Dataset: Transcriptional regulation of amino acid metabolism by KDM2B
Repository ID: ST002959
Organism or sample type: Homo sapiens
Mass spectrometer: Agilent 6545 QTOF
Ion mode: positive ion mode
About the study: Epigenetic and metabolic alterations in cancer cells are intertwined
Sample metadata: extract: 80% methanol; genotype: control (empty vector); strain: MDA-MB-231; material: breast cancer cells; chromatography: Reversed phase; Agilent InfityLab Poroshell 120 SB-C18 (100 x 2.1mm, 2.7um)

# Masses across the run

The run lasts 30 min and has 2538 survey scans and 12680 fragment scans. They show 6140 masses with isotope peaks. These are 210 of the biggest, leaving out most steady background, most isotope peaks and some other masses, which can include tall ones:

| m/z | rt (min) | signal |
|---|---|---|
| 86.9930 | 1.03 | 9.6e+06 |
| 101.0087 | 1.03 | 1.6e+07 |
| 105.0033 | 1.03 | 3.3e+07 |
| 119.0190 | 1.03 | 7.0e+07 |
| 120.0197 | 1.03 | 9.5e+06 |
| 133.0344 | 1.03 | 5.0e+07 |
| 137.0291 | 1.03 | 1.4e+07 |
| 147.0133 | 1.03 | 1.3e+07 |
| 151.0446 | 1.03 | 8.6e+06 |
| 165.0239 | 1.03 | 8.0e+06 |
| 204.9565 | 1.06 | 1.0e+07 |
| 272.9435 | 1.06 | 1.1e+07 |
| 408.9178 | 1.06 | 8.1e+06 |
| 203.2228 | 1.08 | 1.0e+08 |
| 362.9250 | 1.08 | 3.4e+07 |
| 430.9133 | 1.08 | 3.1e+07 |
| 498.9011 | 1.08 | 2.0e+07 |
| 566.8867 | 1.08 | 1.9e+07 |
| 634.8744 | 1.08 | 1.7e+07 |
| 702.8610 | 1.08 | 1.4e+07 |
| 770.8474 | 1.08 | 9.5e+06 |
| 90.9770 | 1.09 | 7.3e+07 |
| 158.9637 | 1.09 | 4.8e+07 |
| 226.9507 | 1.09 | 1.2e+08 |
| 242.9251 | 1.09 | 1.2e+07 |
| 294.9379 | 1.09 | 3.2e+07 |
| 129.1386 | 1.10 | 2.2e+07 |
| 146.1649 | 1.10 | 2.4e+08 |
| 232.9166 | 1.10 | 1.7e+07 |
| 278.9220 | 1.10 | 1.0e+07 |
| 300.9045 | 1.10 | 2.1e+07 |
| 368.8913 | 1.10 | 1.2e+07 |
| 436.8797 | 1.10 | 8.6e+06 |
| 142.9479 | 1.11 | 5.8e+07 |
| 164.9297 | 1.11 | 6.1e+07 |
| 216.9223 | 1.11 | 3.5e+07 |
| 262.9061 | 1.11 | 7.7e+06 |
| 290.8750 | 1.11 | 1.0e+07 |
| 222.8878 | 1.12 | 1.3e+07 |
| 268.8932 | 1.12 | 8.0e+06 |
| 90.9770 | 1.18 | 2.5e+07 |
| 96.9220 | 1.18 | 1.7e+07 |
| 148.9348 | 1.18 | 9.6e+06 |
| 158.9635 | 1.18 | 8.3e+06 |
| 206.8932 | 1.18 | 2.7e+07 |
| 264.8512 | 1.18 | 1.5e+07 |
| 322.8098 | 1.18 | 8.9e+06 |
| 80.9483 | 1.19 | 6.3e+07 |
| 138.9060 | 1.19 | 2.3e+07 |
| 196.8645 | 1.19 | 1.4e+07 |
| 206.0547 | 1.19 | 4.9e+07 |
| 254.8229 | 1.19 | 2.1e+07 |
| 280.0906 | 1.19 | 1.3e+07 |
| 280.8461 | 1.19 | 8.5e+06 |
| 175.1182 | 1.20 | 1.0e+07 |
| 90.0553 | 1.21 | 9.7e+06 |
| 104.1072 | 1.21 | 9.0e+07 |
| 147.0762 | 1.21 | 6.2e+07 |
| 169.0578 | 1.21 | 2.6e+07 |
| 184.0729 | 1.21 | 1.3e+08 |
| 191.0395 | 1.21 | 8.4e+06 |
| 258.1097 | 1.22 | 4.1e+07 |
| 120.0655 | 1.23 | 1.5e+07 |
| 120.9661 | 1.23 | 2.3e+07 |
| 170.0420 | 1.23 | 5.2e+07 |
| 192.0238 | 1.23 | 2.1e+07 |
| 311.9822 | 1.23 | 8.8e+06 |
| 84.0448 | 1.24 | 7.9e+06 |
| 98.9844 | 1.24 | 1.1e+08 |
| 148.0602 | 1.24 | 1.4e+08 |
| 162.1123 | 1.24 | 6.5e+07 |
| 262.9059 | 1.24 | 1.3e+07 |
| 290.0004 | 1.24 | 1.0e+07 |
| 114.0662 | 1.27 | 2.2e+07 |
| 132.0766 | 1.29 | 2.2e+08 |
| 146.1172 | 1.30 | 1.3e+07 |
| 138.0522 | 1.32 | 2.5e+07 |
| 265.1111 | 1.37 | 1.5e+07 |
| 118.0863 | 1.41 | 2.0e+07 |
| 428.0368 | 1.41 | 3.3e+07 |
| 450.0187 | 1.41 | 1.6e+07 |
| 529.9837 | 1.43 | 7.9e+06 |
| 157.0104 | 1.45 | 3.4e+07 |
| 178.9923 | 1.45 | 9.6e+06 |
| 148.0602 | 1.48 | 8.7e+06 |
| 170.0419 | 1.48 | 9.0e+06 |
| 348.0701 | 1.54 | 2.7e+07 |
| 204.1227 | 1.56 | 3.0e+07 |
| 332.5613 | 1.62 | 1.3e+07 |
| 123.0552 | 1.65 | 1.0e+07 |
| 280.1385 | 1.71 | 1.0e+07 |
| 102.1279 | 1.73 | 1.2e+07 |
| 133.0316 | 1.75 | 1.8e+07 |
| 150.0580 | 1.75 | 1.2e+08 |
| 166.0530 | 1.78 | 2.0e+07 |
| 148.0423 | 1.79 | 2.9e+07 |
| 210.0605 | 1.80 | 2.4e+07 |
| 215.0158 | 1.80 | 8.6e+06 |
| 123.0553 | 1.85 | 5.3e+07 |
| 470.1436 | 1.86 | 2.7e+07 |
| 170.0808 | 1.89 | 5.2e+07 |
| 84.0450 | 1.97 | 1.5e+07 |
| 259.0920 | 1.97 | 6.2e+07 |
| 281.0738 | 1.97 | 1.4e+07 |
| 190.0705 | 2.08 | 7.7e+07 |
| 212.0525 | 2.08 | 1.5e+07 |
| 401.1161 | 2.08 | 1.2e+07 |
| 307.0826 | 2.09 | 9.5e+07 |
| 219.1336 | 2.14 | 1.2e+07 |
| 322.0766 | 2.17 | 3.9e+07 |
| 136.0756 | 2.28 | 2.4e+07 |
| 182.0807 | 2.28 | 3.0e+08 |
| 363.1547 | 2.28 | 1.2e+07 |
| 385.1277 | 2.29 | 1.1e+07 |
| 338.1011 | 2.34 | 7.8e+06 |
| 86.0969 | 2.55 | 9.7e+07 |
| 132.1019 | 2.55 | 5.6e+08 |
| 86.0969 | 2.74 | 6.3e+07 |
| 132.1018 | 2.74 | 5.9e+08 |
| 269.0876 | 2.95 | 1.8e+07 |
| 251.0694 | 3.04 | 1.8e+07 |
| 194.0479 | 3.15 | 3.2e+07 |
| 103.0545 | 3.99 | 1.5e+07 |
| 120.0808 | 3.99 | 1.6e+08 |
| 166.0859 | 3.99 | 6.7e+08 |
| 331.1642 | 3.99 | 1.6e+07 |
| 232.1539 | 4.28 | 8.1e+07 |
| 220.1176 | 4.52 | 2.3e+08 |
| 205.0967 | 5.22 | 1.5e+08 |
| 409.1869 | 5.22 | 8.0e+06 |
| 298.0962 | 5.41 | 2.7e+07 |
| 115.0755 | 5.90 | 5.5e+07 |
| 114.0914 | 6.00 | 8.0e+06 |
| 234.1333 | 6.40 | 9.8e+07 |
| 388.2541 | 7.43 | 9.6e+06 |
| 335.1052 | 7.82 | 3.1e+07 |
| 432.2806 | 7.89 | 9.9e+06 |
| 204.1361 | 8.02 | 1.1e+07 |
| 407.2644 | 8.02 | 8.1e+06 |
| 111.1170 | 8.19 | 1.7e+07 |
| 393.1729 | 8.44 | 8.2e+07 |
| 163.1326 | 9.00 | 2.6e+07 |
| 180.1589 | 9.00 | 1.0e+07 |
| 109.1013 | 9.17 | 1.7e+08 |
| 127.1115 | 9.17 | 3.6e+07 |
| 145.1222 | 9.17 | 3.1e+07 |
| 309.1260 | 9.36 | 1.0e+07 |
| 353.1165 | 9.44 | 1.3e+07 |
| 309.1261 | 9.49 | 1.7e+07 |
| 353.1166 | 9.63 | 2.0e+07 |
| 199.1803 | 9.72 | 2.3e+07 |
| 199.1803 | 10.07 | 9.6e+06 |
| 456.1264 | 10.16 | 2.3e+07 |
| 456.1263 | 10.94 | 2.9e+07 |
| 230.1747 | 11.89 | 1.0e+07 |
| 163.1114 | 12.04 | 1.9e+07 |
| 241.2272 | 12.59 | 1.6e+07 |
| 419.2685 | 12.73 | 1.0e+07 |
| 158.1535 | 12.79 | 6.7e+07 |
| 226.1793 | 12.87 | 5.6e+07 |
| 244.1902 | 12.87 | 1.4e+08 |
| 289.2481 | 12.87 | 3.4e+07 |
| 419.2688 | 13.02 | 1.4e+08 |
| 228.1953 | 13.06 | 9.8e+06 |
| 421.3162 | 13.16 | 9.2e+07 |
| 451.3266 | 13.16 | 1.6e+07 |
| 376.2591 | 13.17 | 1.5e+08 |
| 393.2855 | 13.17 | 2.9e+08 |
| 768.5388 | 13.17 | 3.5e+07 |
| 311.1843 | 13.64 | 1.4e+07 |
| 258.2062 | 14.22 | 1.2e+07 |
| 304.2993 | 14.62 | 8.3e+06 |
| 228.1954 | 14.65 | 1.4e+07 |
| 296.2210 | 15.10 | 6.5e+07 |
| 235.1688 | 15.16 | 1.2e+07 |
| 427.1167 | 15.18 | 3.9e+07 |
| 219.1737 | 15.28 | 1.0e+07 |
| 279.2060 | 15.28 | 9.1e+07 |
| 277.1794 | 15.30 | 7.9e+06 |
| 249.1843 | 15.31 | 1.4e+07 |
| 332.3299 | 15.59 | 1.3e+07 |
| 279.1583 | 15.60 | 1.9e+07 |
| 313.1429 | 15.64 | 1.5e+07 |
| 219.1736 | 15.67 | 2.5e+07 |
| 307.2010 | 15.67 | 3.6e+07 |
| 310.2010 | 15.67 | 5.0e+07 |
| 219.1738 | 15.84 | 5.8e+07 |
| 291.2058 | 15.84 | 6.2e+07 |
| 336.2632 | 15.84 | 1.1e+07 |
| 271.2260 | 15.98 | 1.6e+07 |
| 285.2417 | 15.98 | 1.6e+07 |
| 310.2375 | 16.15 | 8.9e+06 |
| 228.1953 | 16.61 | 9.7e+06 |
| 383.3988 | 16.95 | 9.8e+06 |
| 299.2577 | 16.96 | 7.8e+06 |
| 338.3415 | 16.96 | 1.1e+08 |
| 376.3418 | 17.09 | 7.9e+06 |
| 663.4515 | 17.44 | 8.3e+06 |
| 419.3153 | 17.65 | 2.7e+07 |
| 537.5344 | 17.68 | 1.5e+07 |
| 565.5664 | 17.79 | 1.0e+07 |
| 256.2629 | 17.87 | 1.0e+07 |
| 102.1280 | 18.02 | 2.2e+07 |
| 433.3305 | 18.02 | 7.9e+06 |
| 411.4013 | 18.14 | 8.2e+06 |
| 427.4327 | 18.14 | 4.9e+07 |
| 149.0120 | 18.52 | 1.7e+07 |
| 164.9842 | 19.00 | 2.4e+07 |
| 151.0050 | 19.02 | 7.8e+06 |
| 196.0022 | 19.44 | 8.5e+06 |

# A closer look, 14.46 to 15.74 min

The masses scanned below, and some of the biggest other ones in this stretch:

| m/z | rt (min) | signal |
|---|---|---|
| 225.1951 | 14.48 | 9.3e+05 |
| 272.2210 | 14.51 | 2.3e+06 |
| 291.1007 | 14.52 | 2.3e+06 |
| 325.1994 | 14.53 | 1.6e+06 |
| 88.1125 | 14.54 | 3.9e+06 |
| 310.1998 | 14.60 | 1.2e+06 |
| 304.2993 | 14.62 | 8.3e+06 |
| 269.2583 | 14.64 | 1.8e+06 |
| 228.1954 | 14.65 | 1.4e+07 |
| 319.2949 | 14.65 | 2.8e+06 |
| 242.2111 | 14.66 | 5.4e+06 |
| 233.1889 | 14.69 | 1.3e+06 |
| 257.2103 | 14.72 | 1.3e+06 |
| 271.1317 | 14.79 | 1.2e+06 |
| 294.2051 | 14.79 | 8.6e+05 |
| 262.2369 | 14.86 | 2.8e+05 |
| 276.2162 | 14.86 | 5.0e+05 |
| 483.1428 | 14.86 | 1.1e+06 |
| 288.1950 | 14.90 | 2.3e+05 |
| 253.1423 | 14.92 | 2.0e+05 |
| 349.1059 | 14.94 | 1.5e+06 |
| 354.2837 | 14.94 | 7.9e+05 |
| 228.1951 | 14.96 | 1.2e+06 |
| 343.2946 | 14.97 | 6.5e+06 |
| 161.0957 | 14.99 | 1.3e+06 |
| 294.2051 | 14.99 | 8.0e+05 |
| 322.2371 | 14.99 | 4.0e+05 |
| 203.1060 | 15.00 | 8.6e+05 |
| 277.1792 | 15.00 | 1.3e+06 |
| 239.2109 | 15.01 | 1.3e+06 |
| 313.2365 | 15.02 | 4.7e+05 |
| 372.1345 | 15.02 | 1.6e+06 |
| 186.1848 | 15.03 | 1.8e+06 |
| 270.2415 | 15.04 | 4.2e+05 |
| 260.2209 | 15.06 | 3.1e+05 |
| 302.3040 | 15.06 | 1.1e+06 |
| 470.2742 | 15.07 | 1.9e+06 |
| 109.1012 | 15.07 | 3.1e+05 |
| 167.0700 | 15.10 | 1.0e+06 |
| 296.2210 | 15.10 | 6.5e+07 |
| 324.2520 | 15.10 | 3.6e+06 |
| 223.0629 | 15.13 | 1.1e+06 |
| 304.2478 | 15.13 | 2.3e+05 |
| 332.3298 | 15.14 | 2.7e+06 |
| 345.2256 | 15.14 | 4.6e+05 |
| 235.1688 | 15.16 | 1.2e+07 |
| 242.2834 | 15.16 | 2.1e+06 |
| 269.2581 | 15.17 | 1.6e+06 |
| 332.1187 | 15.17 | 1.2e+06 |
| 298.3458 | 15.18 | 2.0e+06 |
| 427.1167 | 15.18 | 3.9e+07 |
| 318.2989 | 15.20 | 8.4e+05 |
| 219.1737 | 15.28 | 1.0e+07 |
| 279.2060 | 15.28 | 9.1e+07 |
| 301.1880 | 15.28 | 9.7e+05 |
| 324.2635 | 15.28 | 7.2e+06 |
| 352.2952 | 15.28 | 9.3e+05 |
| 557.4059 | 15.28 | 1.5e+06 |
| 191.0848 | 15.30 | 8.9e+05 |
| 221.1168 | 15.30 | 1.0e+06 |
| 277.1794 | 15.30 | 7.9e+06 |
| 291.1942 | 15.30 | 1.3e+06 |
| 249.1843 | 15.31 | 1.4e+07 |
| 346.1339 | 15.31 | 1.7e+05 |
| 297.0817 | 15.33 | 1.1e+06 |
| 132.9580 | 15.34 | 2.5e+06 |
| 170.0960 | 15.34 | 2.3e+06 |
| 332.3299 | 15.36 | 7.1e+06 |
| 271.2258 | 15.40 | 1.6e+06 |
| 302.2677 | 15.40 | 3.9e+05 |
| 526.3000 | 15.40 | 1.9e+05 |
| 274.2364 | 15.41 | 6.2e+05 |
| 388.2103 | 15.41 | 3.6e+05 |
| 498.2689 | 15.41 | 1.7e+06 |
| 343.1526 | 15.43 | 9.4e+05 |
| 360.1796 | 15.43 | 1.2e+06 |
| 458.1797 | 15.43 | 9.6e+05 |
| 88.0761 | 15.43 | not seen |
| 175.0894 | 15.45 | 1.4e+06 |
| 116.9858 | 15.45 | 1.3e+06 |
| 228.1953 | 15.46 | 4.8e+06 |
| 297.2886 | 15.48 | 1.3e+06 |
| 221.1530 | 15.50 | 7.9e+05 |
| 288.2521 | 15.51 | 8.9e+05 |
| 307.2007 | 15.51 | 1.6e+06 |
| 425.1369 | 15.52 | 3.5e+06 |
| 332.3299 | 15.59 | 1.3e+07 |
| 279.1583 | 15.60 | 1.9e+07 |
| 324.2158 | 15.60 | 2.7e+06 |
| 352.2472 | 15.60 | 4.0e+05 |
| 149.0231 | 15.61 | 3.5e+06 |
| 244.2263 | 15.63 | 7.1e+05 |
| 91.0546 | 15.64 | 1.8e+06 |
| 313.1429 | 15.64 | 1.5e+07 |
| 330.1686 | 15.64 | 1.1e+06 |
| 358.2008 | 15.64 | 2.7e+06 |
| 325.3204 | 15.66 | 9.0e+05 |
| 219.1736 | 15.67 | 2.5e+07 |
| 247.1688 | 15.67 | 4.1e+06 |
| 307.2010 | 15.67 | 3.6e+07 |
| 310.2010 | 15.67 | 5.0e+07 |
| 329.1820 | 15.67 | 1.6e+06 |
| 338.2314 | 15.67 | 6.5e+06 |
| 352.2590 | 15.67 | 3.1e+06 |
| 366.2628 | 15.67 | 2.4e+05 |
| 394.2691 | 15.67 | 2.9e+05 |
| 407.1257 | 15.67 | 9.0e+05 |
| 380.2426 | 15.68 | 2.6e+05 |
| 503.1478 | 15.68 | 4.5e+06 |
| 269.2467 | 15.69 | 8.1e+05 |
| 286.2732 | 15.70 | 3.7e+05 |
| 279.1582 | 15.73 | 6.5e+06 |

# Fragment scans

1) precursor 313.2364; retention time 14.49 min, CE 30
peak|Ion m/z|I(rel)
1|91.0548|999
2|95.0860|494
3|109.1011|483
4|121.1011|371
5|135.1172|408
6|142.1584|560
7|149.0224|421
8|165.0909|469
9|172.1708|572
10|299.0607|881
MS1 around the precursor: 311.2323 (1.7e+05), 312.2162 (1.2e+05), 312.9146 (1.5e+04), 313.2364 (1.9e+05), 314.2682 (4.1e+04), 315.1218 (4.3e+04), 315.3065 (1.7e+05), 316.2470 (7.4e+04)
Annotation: Low-mass fragments fit 135.1172 C10H15+, 121.1011 C9H13+, 109.1011 C8H13+, 95.0860 C7H11+, 91.0548 C7H7+. Often a marker: 91.0548 (benzyl or tropylium); isomers are possible.

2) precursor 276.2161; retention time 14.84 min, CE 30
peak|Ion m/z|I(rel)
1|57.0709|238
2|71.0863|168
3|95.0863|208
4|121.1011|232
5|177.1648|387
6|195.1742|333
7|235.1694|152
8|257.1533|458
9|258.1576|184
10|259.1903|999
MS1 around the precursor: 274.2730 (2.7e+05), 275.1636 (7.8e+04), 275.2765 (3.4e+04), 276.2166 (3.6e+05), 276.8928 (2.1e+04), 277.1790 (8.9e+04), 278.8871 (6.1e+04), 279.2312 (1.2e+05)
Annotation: Ion C14H30NO4+, likely [M+NH4]+ of C14H26O4; structure open.
Candidates for C14H26O4 [M+NH4]+, with the chance of each:
- 0.28 Tetradecanedioic acid, O=C(O)CCCCCCCCCCCCC(=O)O
- 0.72 not listed
Assigned peaks:
- 259.1903 C14H27O4+ (NH3 lost)
- 195.1742 C13H23O+
- 177.1648 C13H21+
- 121.1011 C9H13+
- 95.0863 C7H11+
- 71.0863 C5H11+
- 57.0709 C4H9+

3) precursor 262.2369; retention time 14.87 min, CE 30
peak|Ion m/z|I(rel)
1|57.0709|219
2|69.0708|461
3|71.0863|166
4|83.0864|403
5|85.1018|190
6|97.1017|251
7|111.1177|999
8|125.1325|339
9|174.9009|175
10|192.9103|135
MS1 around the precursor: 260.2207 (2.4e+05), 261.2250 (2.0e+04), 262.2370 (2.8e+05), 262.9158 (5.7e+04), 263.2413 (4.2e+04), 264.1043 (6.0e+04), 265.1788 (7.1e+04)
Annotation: Ion C14H32NO3+, likely [M+NH4]+ of C14H28O3; structure open.
Assigned peaks:
- 125.1325 C9H17+
- 111.1177 C8H15+
- 97.1017 C7H13+
- 85.1018 C6H13+
- 83.0864 C6H11+
- 71.0863 C5H11+
- 69.0708 C5H9+
- 57.0709 C4H9+

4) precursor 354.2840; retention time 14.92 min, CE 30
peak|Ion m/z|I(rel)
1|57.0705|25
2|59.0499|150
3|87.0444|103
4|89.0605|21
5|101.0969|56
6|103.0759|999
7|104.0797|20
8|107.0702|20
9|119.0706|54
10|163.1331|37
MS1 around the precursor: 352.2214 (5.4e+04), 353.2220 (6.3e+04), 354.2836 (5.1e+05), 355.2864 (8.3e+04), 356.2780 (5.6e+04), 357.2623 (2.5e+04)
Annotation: Ion C17H40NO6+, likely [M+NH4]+ of C17H36O6; structure open. Class: Organooxygen compounds.
Candidates for C17H36O6 [M+NH4]+, with the chance of each:
- 0.42 CCCCOCCOCCOCOCCOCCOCCCC
- 0.58 not listed
Assigned peaks:
- 119.0706 C5H11O3+
- 103.0759 C5H11O2+
- 101.0969 C6H13O+
- 87.0444 C4H7O2+
- 59.0499 C3H7O+

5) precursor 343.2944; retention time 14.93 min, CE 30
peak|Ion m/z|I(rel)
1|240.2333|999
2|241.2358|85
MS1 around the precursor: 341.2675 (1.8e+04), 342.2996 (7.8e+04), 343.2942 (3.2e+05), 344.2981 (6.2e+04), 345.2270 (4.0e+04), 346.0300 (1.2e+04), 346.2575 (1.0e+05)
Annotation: Composition C19H39N2O3+; not identified further. Class: Carboxylic acids and derivatives.
Assigned peaks:
- 240.2333 C15H30NO+

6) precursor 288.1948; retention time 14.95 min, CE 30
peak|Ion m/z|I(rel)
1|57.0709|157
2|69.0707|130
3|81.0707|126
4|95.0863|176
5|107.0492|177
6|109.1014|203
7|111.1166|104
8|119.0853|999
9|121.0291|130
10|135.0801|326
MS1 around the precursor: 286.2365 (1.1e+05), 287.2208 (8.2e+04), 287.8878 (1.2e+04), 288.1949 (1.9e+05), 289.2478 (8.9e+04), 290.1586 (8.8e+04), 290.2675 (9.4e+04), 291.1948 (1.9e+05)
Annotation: Ion C18H26NO2+, likely [M+NH4]+ of C18H22O2; structure open.
Candidates for C18H22O2 [M+NH4]+, with the chance of each:
- 0.16 Dicumyl peroxide, CC(C)(OOC(C)(C)c1ccccc1)c1ccccc1
- 0.84 not listed
Assigned peaks:
- 135.0801 C9H11O+
- 121.0291 C7H5O2+
- 119.0853 C9H11+
- 111.1166 C8H15+
- 109.1014 C8H13+
- 107.0492 C7H7O+
- 95.0863 C7H11+
- 81.0707 C6H9+
- 69.0707 C5H9+
- 57.0709 C4H9+

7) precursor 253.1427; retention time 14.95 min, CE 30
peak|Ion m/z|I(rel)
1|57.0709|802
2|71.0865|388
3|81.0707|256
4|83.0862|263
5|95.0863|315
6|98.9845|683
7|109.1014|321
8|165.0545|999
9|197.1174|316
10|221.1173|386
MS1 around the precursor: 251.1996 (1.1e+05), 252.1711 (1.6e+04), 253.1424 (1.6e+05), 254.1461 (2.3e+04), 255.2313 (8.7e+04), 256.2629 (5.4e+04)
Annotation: Ion C14H21O4+, likely [M+H]+ of C14H20O4; structure open.
Assigned peaks:
- 221.1173 C13H17O3+ (CH4O lost)
- 197.1174 C11H17O3+ (C3H4O lost)
- 165.0545 C9H9O3+ (C5H12O lost)
- 109.1014 C8H13+
- 95.0863 C7H11+
- 83.0862 C6H11+
- 81.0707 C6H9+
- 71.0865 C5H11+
- 57.0709 C4H9+

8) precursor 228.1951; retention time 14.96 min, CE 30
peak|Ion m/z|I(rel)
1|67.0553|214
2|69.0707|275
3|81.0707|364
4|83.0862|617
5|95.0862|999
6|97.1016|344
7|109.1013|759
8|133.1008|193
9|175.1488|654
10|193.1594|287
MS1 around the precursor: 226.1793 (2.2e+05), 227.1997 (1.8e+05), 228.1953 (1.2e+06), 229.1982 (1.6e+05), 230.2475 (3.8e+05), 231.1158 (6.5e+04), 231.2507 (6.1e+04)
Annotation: Composition C13H26NO2+; not identified further. Class: Fatty Acyls.
Assigned peaks:
- 193.1594 C13H21O+ (H2O + NH3 lost)
- 175.1488 C13H19+ (2 H2O + NH3 lost)
- 133.1008 C10H13+
- 109.1013 C8H13+
- 97.1016 C7H13+
- 95.0862 C7H11+
- 83.0862 C6H11+
- 81.0707 C6H9+
- 69.0707 C5H9+
- 67.0553 C5H7+

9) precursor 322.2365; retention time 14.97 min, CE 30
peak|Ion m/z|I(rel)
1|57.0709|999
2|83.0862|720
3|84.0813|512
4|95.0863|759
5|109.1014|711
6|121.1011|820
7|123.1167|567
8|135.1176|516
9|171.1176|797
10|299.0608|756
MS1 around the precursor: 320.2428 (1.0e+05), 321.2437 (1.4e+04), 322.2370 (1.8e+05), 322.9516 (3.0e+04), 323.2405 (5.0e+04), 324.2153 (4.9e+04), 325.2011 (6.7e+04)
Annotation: Composition C19H32NO3+; not identified further.
Assigned peaks:
- 171.1176 C13H15+
- 135.1176 C10H15+
- 123.1167 C9H15+
- 121.1011 C9H13+
- 109.1014 C8H13+
- 95.0863 C7H11+
- 83.0862 C6H11+
- 57.0709 C4H9+

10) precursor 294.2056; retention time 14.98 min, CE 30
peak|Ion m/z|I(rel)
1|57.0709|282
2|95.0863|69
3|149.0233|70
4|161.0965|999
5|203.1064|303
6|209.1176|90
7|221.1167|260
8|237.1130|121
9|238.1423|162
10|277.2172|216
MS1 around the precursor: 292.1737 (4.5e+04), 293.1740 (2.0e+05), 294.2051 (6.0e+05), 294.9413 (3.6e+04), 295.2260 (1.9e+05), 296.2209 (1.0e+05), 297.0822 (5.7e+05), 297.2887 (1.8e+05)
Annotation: Ion C17H28NO3+, likely [M+NH4]+ of C17H24O3; structure open.
Assigned peaks:
- 209.1176 C12H17O3+ (C5H11N lost)
- 161.0965 C11H13O+
- 149.0233 C8H5O3+
- 95.0863 C7H11+
- 57.0709 C4H9+

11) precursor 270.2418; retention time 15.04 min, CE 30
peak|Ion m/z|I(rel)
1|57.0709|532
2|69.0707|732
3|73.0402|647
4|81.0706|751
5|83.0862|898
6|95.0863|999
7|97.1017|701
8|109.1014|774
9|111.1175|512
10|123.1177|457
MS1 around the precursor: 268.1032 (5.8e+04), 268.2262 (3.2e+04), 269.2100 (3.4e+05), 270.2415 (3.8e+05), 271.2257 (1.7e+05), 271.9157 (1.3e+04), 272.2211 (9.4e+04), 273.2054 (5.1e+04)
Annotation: Composition C16H32NO2+; not identified further.
Assigned peaks:
- 123.1177 C9H15+
- 111.1175 C8H15+
- 109.1014 C8H13+
- 97.1017 C7H13+
- 95.0863 C7H11+
- 83.0862 C6H11+
- 81.0706 C6H9+
- 69.0707 C5H9+
- 57.0709 C4H9+

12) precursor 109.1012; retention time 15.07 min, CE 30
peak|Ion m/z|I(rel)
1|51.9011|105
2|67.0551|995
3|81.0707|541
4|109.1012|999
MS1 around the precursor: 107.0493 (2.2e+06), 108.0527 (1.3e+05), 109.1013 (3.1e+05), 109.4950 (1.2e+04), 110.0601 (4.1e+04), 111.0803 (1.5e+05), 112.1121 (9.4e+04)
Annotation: Composition C8H13+; not identified further.
Assigned peaks:
- 109.1012 C8H13+ (precursor)
- 81.0707 C6H9+ (C2H4 lost)
- 67.0551 C5H7+ (C3H6 lost)

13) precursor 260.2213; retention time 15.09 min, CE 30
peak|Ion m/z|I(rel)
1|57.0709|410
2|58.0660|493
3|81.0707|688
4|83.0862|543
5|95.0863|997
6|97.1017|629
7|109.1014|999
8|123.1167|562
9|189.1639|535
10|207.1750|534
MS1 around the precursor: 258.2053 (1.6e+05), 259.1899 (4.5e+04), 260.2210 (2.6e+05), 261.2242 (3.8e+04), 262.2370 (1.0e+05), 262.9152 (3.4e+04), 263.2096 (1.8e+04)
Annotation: Composition C14H30NO3+; not identified further.
Assigned peaks:
- 207.1750 C14H23O+ (2 H2O + NH3 lost)
- 189.1639 C14H21+
- 123.1167 C9H15+
- 109.1014 C8H13+
- 97.1017 C7H13+
- 95.0863 C7H11+
- 83.0862 C6H11+
- 81.0707 C6H9+
- 57.0709 C4H9+

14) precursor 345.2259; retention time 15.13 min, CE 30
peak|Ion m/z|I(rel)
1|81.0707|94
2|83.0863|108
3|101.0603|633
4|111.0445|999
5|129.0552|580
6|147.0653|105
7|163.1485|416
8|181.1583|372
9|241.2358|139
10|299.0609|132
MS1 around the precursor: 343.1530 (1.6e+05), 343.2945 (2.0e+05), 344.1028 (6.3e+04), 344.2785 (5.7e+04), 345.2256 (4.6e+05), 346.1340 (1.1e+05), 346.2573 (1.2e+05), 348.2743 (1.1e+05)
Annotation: Ion C18H33O6+, likely [M+H]+ of C18H32O6; structure open.
Candidates for C18H32O6 [M+H]+, with the chance of each:
- 0.13 O=C(O)CCCCCCCCCCCOC(=O)CCCCC(=O)O (in silico)
- 0.87 not listed
Assigned peaks:
- 163.1485 C12H19+
- 147.0653 C6H11O4+
- 129.0552 C6H9O3+
- 111.0445 C6H7O2+
- 101.0603 C5H9O2+
- 83.0863 C6H11+
- 81.0707 C6H9+

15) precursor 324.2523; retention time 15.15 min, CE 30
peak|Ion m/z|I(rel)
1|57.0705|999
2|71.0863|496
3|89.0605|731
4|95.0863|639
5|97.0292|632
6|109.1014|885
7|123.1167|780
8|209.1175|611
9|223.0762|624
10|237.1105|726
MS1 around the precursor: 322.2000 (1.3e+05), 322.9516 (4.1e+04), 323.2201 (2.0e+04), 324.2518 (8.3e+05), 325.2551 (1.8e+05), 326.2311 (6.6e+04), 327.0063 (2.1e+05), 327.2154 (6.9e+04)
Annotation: Composition C19H34NO3+; not identified further.
Assigned peaks:
- 209.1175 C12H17O3+
- 123.1167 C9H15+
- 109.1014 C8H13+
- 97.0292 C5H5O2+
- 95.0863 C7H11+
- 71.0863 C5H11+
- 57.0705 C4H9+

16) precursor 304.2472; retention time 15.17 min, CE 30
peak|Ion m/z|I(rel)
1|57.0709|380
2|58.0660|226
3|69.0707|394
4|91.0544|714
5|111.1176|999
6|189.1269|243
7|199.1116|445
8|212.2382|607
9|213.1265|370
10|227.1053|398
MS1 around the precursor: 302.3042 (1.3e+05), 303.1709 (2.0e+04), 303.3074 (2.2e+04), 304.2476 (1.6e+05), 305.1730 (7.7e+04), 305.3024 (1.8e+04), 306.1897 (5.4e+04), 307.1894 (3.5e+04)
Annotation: Composition C16H34NO4+; not identified further.
Assigned peaks:
- 212.2382 C14H30N+ (C2H4O4 lost)
- 111.1176 C8H15+
- 91.0544 C7H7+
- 69.0707 C5H9+
- 57.0709 C4H9+

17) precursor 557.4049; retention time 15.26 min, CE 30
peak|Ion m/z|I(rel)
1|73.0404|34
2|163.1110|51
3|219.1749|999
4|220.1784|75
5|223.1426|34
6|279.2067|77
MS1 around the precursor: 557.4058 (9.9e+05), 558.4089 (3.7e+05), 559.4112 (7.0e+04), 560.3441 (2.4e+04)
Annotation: Composition C32H53N4O4+; not identified further. Class: Benzene and substituted derivatives.
Candidates for C16H26N2O2 [2M+H]+, with the chance of each:
- 0.29 (3,5-ditert-butyl-4-hydroxyphenyl)methylurea, CC(C)(C)c1cc(CNC(N)=O)cc(C(C)(C)C)c1O
- 0.10 CN(Cc1cc(C(C)(C)C)c(O)c(C(C)(C)C)c1)N=O (in silico)
- 0.61 not listed
Assigned peaks:
- 219.1749 C15H23O+

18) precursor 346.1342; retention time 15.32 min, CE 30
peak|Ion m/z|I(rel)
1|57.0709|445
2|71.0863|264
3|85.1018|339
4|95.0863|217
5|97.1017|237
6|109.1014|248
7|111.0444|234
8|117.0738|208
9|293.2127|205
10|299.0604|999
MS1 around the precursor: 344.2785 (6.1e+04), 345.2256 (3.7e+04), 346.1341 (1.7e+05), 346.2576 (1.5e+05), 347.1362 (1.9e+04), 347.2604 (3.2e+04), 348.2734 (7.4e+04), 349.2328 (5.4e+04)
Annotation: Low-mass fragments fit 111.0444 C6H7O2+, 109.1014 C8H13+, 97.1017 C7H13+, 95.0863 C7H11+, 85.1018 C6H13+.

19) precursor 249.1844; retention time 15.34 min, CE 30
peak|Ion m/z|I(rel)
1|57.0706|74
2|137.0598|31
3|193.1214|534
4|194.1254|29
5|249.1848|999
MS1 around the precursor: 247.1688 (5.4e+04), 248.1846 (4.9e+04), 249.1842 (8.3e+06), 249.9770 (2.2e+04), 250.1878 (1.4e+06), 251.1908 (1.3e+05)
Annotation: Composition C16H25O2+; not identified further. This scan alone may not settle the call.

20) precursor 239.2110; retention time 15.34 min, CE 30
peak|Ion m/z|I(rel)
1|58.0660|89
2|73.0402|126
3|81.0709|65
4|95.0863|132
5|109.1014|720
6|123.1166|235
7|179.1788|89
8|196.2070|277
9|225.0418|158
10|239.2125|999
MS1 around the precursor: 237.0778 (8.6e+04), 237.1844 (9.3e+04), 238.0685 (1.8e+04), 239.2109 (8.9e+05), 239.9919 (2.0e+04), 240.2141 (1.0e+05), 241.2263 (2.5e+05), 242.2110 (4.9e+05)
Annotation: Precursor loses HNCO to 196.2070. Low-mass fragments fit 109.1014 C8H13+, 95.0863 C7H11+, 73.0402 C2H5N2O+.

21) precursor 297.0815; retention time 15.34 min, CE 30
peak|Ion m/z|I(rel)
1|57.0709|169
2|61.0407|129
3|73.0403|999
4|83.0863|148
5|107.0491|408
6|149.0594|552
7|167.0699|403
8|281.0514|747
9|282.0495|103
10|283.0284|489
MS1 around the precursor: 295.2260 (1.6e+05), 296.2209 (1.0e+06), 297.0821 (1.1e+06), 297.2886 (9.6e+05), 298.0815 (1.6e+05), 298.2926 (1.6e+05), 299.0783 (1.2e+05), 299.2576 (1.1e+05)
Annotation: Low-mass fragments fit 83.0863 C6H11+, 73.0403 C2H5N2O+.

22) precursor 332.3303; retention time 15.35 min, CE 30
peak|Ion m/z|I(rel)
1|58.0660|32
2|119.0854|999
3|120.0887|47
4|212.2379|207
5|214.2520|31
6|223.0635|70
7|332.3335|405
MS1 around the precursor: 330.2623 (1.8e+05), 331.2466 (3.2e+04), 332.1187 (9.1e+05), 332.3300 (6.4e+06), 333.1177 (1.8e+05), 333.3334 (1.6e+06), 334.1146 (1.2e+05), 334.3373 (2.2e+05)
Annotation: [M]+ of C23H42N; probably dodecyl-[(4-ethylphenyl)methyl]-dimethylazanium, CCCCCCCCCCCC[N+](C)(C)Cc1ccc(CC)cc1 or a near isomer. Class: Benzene and substituted derivatives.
Assigned peaks:
- 332.3335 C23H42N+ (precursor)
- 212.2379 C14H30N+
- 119.0854 C9H11+

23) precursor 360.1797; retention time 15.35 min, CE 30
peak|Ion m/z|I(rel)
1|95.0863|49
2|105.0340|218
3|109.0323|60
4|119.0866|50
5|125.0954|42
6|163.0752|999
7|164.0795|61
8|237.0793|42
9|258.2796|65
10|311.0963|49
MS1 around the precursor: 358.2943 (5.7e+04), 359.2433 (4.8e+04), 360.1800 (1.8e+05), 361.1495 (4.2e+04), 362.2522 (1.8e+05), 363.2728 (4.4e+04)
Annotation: Tentatively Di(propylene glycol) dibenzoate, CC(COCC(C)OC(=O)c1ccccc1)OC(=O)c1ccccc1 (C20H22O5, [M+NH4]+). Class: Benzene and substituted derivatives.
Candidates for C20H22O5 [M+NH4]+, with the chance of each:
- 0.57 Di(propylene glycol) dibenzoate, CC(COCC(C)OC(=O)c1ccccc1)OC(=O)c1ccccc1
- 0.12 2-(2-benzoyloxypropoxy)propyl benzoate, CC(COC(=O)c1ccccc1)OCC(C)OC(=O)c1ccccc1
- 0.06 2-(1-benzoyloxypropan-2-yloxy)propyl benzoate, CC(COC(=O)c1ccccc1)OC(C)COC(=O)c1ccccc1
- 0.04 3-(3-benzoyloxypropoxy)propyl benzoate, O=C(OCCCOCCCOC(=O)c1ccccc1)c1ccccc1
- 0.21 not listed
Assigned peaks:
- 163.0752 C10H11O2+
- 119.0866 C9H11+
- 105.0340 C7H5O+
- 95.0863 C7H11+

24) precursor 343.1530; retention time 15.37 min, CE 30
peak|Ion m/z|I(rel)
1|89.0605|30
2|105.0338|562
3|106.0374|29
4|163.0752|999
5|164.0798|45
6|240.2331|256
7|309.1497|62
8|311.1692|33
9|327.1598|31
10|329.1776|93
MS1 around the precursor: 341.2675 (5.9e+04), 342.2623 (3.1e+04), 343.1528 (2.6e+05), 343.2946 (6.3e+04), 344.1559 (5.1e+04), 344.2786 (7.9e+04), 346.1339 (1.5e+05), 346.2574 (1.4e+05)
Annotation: Comes out with scan 23, and together they fit one molecule, C20H22O5, as [M+NH4]+ there and [M+H]+ here. Tentatively Di(propylene glycol) dibenzoate, CC(COCC(C)OC(=O)c1ccccc1)OC(=O)c1ccccc1 (C20H22O5, [M+H]+). Class: Benzene and substituted derivatives.
Candidates for C20H22O5 [M+H]+, with the chance of each:
- 0.58 Di(propylene glycol) dibenzoate, CC(COCC(C)OC(=O)c1ccccc1)OC(=O)c1ccccc1
- 0.11 2-(2-benzoyloxypropoxy)propyl benzoate, CC(COC(=O)c1ccccc1)OCC(C)OC(=O)c1ccccc1
- 0.10 3-(3-benzoyloxypropoxy)propyl benzoate, O=C(OCCCOCCCOC(=O)c1ccccc1)c1ccccc1
- 0.09 2-(1-benzoyloxypropan-2-yloxy)propyl benzoate, CC(COC(=O)c1ccccc1)OC(C)COC(=O)c1ccccc1
- 0.12 not listed
Assigned peaks:
- 163.0752 C10H11O2+
- 105.0338 C7H5O+

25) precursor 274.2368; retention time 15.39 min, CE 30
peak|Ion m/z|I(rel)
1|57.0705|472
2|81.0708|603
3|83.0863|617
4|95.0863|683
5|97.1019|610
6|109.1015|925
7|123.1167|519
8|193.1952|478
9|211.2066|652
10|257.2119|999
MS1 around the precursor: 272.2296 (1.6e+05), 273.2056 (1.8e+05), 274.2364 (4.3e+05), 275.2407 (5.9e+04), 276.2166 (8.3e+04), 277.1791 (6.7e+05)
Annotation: Composition C15H32NO3+; not identified further.
Assigned peaks:
- 257.2119 C15H29O3+ (NH3 lost)
- 211.2066 C14H27O+ (CH5NO2 lost)
- 193.1952 C14H25+
- 123.1167 C9H15+
- 109.1015 C8H13+
- 97.1019 C7H13+
- 95.0863 C7H11+
- 83.0863 C6H11+
- 81.0708 C6H9+
- 57.0705 C4H9+

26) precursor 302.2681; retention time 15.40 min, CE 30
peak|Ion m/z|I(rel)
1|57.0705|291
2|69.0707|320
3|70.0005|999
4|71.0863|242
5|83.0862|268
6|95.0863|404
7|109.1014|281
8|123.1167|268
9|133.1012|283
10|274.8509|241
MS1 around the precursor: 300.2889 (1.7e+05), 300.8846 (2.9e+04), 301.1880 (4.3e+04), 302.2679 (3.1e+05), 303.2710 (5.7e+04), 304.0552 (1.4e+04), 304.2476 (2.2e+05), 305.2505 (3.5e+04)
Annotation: Best ion formula, uncertain: C17H36NO3+.
Assigned peaks:
- 133.1012 C10H13+
- 123.1167 C9H15+
- 109.1014 C8H13+
- 95.0863 C7H11+
- 83.0862 C6H11+
- 71.0863 C5H11+
- 69.0707 C5H9+
- 57.0705 C4H9+

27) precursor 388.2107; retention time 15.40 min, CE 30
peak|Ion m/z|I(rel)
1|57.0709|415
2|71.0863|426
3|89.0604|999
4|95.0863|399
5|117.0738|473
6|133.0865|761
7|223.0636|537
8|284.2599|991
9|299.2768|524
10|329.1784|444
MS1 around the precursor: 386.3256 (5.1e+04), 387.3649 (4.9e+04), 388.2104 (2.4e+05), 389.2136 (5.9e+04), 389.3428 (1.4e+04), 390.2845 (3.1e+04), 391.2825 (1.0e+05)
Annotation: Best ion formula, uncertain: C22H30NO5+. The call may need more than this one scan.
Assigned peaks:
- 95.0863 C7H11+
- 71.0863 C5H11+
- 57.0709 C4H9+

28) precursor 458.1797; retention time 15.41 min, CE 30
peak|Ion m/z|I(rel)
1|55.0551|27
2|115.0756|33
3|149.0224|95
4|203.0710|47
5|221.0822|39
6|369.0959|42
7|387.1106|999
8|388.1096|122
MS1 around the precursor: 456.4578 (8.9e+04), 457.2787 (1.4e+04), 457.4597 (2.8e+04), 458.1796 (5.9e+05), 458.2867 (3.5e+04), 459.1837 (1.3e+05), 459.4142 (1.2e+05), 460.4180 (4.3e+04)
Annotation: Ion C24H28NO8+, likely [M+NH4]+ of C24H24O8; structure open.

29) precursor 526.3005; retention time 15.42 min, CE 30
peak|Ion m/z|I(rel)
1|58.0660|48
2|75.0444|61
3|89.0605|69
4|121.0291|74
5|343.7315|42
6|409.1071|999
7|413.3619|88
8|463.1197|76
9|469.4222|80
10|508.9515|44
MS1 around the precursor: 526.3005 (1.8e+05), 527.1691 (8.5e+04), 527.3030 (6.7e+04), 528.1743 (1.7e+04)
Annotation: Low-mass fragments fit 89.0605 C4H9O2+, 75.0444 C3H7O2+.

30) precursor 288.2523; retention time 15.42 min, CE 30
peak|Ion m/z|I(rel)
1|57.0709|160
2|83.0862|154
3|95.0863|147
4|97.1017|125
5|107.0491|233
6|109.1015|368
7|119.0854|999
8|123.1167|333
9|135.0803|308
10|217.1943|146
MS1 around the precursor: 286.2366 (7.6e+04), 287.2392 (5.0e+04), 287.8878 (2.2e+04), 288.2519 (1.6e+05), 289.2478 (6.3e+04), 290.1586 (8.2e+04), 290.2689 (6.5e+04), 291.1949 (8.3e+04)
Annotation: Ion C16H34NO3+, likely [M+NH4]+ of C16H30O3; structure open.
Assigned peaks:
- 135.0803 C9H11O+
- 123.1167 C9H15+
- 119.0854 C9H11+
- 109.1015 C8H13+
- 107.0491 C7H7O+
- 97.1017 C7H13+
- 95.0863 C7H11+
- 83.0862 C6H11+
- 57.0709 C4H9+

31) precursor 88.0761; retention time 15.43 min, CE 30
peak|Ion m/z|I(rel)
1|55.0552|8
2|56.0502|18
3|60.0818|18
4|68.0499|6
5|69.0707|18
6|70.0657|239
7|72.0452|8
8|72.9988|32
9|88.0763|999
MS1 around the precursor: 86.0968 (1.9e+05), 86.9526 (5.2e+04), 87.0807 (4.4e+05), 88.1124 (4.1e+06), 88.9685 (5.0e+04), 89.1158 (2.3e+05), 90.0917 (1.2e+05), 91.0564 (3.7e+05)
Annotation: Composition C4H10NO+; not identified further.
Candidates, with the chance of each:
- 0.28 Diethanolamine, OCCNCCO as [M+H-H2O]+
- 0.05 1,2-dimethylaziridin-2-ol, CN1CC1(C)O as [M+H]+
- 0.04 2-(1-Aziridinyl)ethanol, OCCN1CC1 as [M+H]+
- 0.63 not listed
Assigned peaks:
- 88.0763 C4H10NO+ (precursor)
- 70.0657 C4H8N+ (H2O lost)
- 60.0818 C3H10N+ (CO lost)
- 56.0502 C3H6N+ (CH4O lost)

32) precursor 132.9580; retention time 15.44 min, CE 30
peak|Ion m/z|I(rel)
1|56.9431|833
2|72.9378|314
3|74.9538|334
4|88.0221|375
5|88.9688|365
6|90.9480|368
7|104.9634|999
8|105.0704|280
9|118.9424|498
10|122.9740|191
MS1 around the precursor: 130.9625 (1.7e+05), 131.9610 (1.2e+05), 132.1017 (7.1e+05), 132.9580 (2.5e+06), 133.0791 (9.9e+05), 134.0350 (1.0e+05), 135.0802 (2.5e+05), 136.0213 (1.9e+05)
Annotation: Likely inorganic or metal-containing ion.

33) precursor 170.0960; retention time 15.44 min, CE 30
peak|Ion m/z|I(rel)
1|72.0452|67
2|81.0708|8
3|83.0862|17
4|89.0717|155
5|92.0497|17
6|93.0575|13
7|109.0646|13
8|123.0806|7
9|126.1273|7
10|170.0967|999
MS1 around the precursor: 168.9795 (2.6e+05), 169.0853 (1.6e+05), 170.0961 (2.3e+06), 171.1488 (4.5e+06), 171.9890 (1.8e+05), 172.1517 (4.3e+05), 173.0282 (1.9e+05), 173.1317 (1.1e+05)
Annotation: Composition C12H12N+; not identified further. Possibly formed in the source.

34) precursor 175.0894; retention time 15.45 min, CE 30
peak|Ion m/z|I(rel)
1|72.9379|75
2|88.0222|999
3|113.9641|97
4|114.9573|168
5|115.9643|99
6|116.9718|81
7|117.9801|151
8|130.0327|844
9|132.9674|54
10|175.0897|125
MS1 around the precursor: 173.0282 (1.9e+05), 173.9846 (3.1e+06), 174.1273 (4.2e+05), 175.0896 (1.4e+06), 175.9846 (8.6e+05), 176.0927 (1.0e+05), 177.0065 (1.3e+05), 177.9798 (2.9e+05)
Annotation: Tentatively N,N-dimethylmorpholine-4-carbothioamide, CN(C)C(=S)N1CCOCC1 (C7H14N2OS, [M+H]+).
Candidates for C7H14N2OS [M+H]+, with the chance of each:
- 0.54 N,N-dimethylmorpholine-4-carbothioamide, CN(C)C(=S)N1CCOCC1
- 0.46 not listed
Assigned peaks:
- 175.0897 C7H15N2OS+ (precursor)
- 130.0327 C5H8NOS+ (C2H7N lost)
- 88.0222 C3H6NS+ (C4H9NO lost)

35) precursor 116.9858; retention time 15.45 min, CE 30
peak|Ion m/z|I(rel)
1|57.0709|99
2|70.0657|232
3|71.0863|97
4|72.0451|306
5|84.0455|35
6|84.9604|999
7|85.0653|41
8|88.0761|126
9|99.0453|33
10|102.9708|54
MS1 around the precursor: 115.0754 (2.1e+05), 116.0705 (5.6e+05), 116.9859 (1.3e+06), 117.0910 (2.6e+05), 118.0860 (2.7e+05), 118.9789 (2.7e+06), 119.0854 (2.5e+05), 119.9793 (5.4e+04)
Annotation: Precursor loses CH4O to 84.9604.

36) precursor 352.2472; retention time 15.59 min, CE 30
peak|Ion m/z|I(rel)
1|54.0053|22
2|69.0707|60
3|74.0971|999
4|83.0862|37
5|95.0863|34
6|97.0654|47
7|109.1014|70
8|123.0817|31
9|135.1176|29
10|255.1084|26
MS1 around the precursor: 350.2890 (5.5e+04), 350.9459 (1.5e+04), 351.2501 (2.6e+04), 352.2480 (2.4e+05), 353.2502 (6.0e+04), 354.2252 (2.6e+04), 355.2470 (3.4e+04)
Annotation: Composition C20H34NO4+; not identified further.
Assigned peaks:
- 109.1014 C8H13+
- 97.0654 C6H9O+
- 74.0971 C4H12N+
- 69.0707 C5H9+

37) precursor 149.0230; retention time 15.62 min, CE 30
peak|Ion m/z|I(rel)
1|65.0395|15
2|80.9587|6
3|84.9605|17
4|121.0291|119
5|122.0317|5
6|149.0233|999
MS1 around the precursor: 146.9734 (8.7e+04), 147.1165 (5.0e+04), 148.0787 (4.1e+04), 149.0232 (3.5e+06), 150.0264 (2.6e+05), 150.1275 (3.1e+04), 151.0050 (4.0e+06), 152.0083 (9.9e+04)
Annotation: Composition C8H5O3+; not identified further.
Assigned peaks:
- 149.0233 C8H5O3+ (precursor)
- 121.0291 C7H5O2+ (CO lost)
- 65.0395 C5H5+ (C3O3 lost)

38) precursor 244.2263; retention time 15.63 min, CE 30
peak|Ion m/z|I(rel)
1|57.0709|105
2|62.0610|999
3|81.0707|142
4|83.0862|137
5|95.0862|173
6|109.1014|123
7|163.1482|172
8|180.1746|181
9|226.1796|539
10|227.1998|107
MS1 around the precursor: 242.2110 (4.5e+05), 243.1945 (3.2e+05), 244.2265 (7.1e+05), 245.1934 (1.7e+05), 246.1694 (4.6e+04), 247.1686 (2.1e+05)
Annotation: Lipid: NAE 12:0 (C14H29NO2, [M+H]+). The spectrum gives chain length, not branching or attachment site.
Assigned peaks:
- 180.1746 C12H22N+
- 163.1482 C12H19+
- 109.1014 C8H13+
- 95.0862 C7H11+
- 83.0862 C6H11+
- 81.0707 C6H9+
- 62.0610 C2H8NO+
- 57.0709 C4H9+

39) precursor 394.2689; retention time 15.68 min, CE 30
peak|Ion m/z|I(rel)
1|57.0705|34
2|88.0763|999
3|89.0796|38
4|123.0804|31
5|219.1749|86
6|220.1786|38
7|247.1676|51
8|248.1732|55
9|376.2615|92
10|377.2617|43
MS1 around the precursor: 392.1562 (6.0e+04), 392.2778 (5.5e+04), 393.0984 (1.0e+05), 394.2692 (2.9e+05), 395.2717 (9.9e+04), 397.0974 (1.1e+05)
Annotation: Best ion formula, uncertain: C21H36N3O4+.
Assigned peaks:
- 376.2615 C21H34N3O3+ (H2O lost)
- 219.1749 C15H23O+
- 88.0763 C4H10NO+

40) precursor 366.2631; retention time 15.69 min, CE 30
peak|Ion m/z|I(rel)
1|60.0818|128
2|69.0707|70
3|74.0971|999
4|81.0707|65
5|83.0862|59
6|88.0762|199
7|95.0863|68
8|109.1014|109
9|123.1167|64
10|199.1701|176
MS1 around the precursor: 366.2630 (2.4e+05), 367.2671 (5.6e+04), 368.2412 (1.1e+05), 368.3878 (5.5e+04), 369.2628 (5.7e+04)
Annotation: Composition C21H36NO4+; not identified further.
Assigned peaks:
- 199.1701 C12H23O2+
- 123.1167 C9H15+
- 109.1014 C8H13+
- 95.0863 C7H11+
- 83.0862 C6H11+
- 81.0707 C6H9+
- 69.0707 C5H9+

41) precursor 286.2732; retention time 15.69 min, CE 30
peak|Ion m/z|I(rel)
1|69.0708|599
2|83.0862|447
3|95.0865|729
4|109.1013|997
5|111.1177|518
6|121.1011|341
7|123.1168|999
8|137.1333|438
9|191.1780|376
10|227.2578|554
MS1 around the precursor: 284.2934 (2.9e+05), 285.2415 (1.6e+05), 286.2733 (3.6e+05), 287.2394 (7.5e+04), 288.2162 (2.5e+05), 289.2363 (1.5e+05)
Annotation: Composition C17H36NO2+; not identified further.
Assigned peaks:
- 137.1333 C10H17+
- 123.1168 C9H15+
- 121.1011 C9H13+
- 111.1177 C8H15+
- 109.1013 C8H13+
- 95.0865 C7H11+
- 83.0862 C6H11+
- 69.0708 C5H9+

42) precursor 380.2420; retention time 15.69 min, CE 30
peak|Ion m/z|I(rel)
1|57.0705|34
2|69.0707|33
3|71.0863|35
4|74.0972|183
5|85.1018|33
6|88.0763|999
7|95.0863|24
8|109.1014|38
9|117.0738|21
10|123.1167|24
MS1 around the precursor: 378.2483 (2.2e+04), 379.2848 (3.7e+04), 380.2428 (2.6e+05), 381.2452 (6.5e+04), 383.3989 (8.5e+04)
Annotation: Ranked ion formulas (unconfirmed): C21H34NO5+, score 0.83. Assuming C21H34NO5+: fragments: 88.0763 C4H10NO+, 74.0972 C4H12N+.

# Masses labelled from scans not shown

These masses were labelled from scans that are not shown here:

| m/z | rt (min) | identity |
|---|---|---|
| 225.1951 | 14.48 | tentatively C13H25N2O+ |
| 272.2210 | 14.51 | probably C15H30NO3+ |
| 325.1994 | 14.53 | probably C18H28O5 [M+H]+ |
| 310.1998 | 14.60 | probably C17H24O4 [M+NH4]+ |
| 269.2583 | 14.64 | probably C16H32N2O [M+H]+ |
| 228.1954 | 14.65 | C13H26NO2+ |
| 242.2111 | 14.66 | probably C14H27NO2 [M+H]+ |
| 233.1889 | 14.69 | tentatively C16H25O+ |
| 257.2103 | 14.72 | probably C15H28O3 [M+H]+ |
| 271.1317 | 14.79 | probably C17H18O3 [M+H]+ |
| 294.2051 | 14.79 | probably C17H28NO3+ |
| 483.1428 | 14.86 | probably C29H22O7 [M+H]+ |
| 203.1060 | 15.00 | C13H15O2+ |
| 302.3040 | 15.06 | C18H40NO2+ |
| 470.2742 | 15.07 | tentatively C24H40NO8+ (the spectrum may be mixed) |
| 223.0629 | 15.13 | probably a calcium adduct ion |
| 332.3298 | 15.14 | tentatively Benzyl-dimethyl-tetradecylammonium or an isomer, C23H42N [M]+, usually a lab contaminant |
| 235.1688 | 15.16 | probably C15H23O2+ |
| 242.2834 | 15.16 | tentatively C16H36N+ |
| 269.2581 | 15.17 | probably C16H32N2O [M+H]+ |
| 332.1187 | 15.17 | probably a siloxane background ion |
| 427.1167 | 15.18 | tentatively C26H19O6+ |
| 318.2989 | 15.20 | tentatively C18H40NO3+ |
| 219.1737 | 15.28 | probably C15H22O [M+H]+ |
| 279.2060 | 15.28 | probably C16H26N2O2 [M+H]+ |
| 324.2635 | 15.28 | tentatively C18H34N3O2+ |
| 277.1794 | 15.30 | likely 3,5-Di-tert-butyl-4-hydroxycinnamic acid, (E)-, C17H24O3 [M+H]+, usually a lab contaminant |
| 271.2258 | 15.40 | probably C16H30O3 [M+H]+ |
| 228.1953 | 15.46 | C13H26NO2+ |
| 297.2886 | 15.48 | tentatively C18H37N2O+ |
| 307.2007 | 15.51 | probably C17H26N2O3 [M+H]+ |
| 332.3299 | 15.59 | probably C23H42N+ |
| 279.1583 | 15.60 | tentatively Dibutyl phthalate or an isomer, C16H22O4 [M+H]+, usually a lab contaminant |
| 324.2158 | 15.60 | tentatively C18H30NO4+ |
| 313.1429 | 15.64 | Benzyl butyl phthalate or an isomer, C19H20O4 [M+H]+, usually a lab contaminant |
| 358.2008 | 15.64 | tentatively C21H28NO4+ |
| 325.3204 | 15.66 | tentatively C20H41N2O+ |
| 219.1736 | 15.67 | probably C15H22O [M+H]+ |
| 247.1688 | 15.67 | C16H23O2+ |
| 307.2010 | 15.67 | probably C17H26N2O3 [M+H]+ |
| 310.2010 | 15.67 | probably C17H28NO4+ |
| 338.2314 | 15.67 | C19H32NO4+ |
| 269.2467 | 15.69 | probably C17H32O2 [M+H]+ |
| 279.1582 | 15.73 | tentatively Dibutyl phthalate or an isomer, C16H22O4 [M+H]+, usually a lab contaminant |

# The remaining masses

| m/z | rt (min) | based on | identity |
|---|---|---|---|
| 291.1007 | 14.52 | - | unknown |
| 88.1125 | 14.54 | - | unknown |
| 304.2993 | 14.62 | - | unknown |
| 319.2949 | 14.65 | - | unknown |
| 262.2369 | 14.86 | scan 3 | probably C14H28O3 [M+NH4]+ |
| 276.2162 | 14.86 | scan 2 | probably C14H26O4 [M+NH4]+ |
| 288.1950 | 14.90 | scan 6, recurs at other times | probably C18H22O2 [M+NH4]+ (perhaps background, or a peak's tail) |
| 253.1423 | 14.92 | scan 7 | probably C14H20O4 [M+H]+ |
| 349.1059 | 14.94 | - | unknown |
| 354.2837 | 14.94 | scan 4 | probably C17H36O6 [M+NH4]+ |
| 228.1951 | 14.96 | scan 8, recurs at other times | C13H26NO2+ (perhaps background, or a peak's tail) |
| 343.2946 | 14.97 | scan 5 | C19H39N2O3+ |
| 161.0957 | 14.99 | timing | probably an in-source fragment of the molecule that gives 294.2051 (C17H24O3) |
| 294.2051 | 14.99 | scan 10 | probably C17H24O3 [M+NH4]+ |
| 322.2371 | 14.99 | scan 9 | C19H32NO3+ |
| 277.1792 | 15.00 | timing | probably [M+H]+ of the molecule that gives 294.2051 (C17H24O3) |
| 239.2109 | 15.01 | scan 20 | unknown |
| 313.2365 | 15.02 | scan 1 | unknown |
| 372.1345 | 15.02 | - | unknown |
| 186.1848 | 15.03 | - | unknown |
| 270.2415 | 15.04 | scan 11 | C16H32NO2+ |
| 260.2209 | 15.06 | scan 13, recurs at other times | C14H30NO3+ (perhaps background, or a peak's tail) |
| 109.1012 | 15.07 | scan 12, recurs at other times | C8H13+ (perhaps background, or a peak's tail) |
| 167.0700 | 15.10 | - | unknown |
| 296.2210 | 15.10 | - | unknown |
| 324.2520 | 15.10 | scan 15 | C19H34NO3+ |
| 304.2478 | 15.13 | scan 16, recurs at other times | C16H34NO4+ (perhaps background, or a peak's tail) |
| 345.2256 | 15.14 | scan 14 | probably C18H32O6 [M+H]+ |
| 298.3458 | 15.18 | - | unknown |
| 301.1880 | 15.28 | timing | probably [M+Na]+ of the molecule that gives 279.2060 (C16H26N2O2) |
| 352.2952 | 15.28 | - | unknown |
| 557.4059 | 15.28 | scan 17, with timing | probably [2M+H]+ of the molecule that gives 279.2060 (C16H26N2O2) |
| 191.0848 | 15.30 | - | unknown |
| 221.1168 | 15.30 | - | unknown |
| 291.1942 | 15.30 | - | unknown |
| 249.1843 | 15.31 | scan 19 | probably C16H25O2+ |
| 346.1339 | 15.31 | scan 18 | unknown |
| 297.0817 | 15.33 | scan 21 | unknown |
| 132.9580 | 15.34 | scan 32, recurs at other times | probably an inorganic or metal-containing ion (perhaps background, or a peak's tail) |
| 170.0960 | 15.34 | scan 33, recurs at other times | probably C12H12N+ (perhaps background, or a peak's tail) |
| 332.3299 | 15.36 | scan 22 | likely dodecyl-[(4-ethylphenyl)methyl]-dimethylazanium or an isomer, C23H42N [M]+, usually a lab contaminant |
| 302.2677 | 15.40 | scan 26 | tentatively C17H36NO3+ |
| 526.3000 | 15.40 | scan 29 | unknown |
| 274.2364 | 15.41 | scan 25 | C15H32NO3+ |
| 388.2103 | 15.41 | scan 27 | tentatively C22H30NO5+ |
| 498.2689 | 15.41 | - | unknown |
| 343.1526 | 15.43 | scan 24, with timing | probably [M+H]+ of the molecule that gives 360.1796 (tentatively Di(propylene glycol) dibenzoate), usually a lab contaminant |
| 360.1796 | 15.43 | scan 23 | tentatively Di(propylene glycol) dibenzoate, C20H22O5 [M+NH4]+, usually a lab contaminant |
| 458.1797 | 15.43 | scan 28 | probably C24H24O8 [M+NH4]+ |
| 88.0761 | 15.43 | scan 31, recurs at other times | C4H10NO+ (not in the survey scan, so doubtful) (perhaps background, or a peak's tail) |
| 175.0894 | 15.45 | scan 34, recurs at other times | tentatively N,N-dimethylmorpholine-4-carbothioamide, C7H14N2OS [M+H]+ (perhaps background, or a peak's tail) |
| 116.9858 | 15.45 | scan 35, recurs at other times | unknown (perhaps background, or a peak's tail) |
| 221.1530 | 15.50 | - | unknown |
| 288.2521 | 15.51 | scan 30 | probably C16H30O3 [M+NH4]+ |
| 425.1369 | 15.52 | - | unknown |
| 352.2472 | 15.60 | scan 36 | C20H34NO4+ |
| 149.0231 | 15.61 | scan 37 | C8H5O3+ |
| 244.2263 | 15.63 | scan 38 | NAE 12:0, C14H29NO2 [M+H]+ |
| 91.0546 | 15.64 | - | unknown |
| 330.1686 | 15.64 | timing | probably [M+NH4]+ of the molecule that gives 313.1429 (Benzyl butyl phthalate or an isomer), usually a lab contaminant |
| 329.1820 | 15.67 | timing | probably [M+Na]+ of the molecule that gives 307.2010 (C17H26N2O3) |
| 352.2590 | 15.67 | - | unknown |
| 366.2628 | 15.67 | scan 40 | C21H36NO4+ |
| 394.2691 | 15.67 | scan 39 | tentatively C21H36N3O4+ |
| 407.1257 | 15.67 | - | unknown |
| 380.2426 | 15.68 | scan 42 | unknown |
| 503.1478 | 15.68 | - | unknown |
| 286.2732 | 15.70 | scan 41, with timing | probably [M+NH4]+ of the molecule that gives 269.2467 (C17H32O2) |

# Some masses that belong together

- At 14.99 min, 3 masses probably come from one molecule, C17H24O3: 294.2051 [M+NH4]+, 277.1792 [M+H]+ and 161.0957 fragment.
- At 15.28 min, 3 masses probably come from one molecule, C16H26N2O2: 279.2060 [M+H]+, 301.1880 [M+Na]+ and 557.4059 [2M+H]+.
- At 15.43 min, 2 masses probably come from one molecule, tentatively Di(propylene glycol) dibenzoate (C20H22O5), usually a lab contaminant: 360.1796 [M+NH4]+ and 343.1526 [M+H]+.
- At 15.64 min, 2 masses probably come from one molecule, Benzyl butyl phthalate or an isomer (C19H20O4), usually a lab contaminant: 313.1429 [M+H]+ and 330.1686 [M+NH4]+.
- At 15.67 min, 2 masses probably come from one molecule, C17H26N2O3: 307.2010 [M+H]+ and 329.1820 [M+Na]+.
- At 15.69 min, 2 masses probably come from one molecule, C17H32O2: 269.2467 [M+H]+ and 286.2732 [M+NH4]+.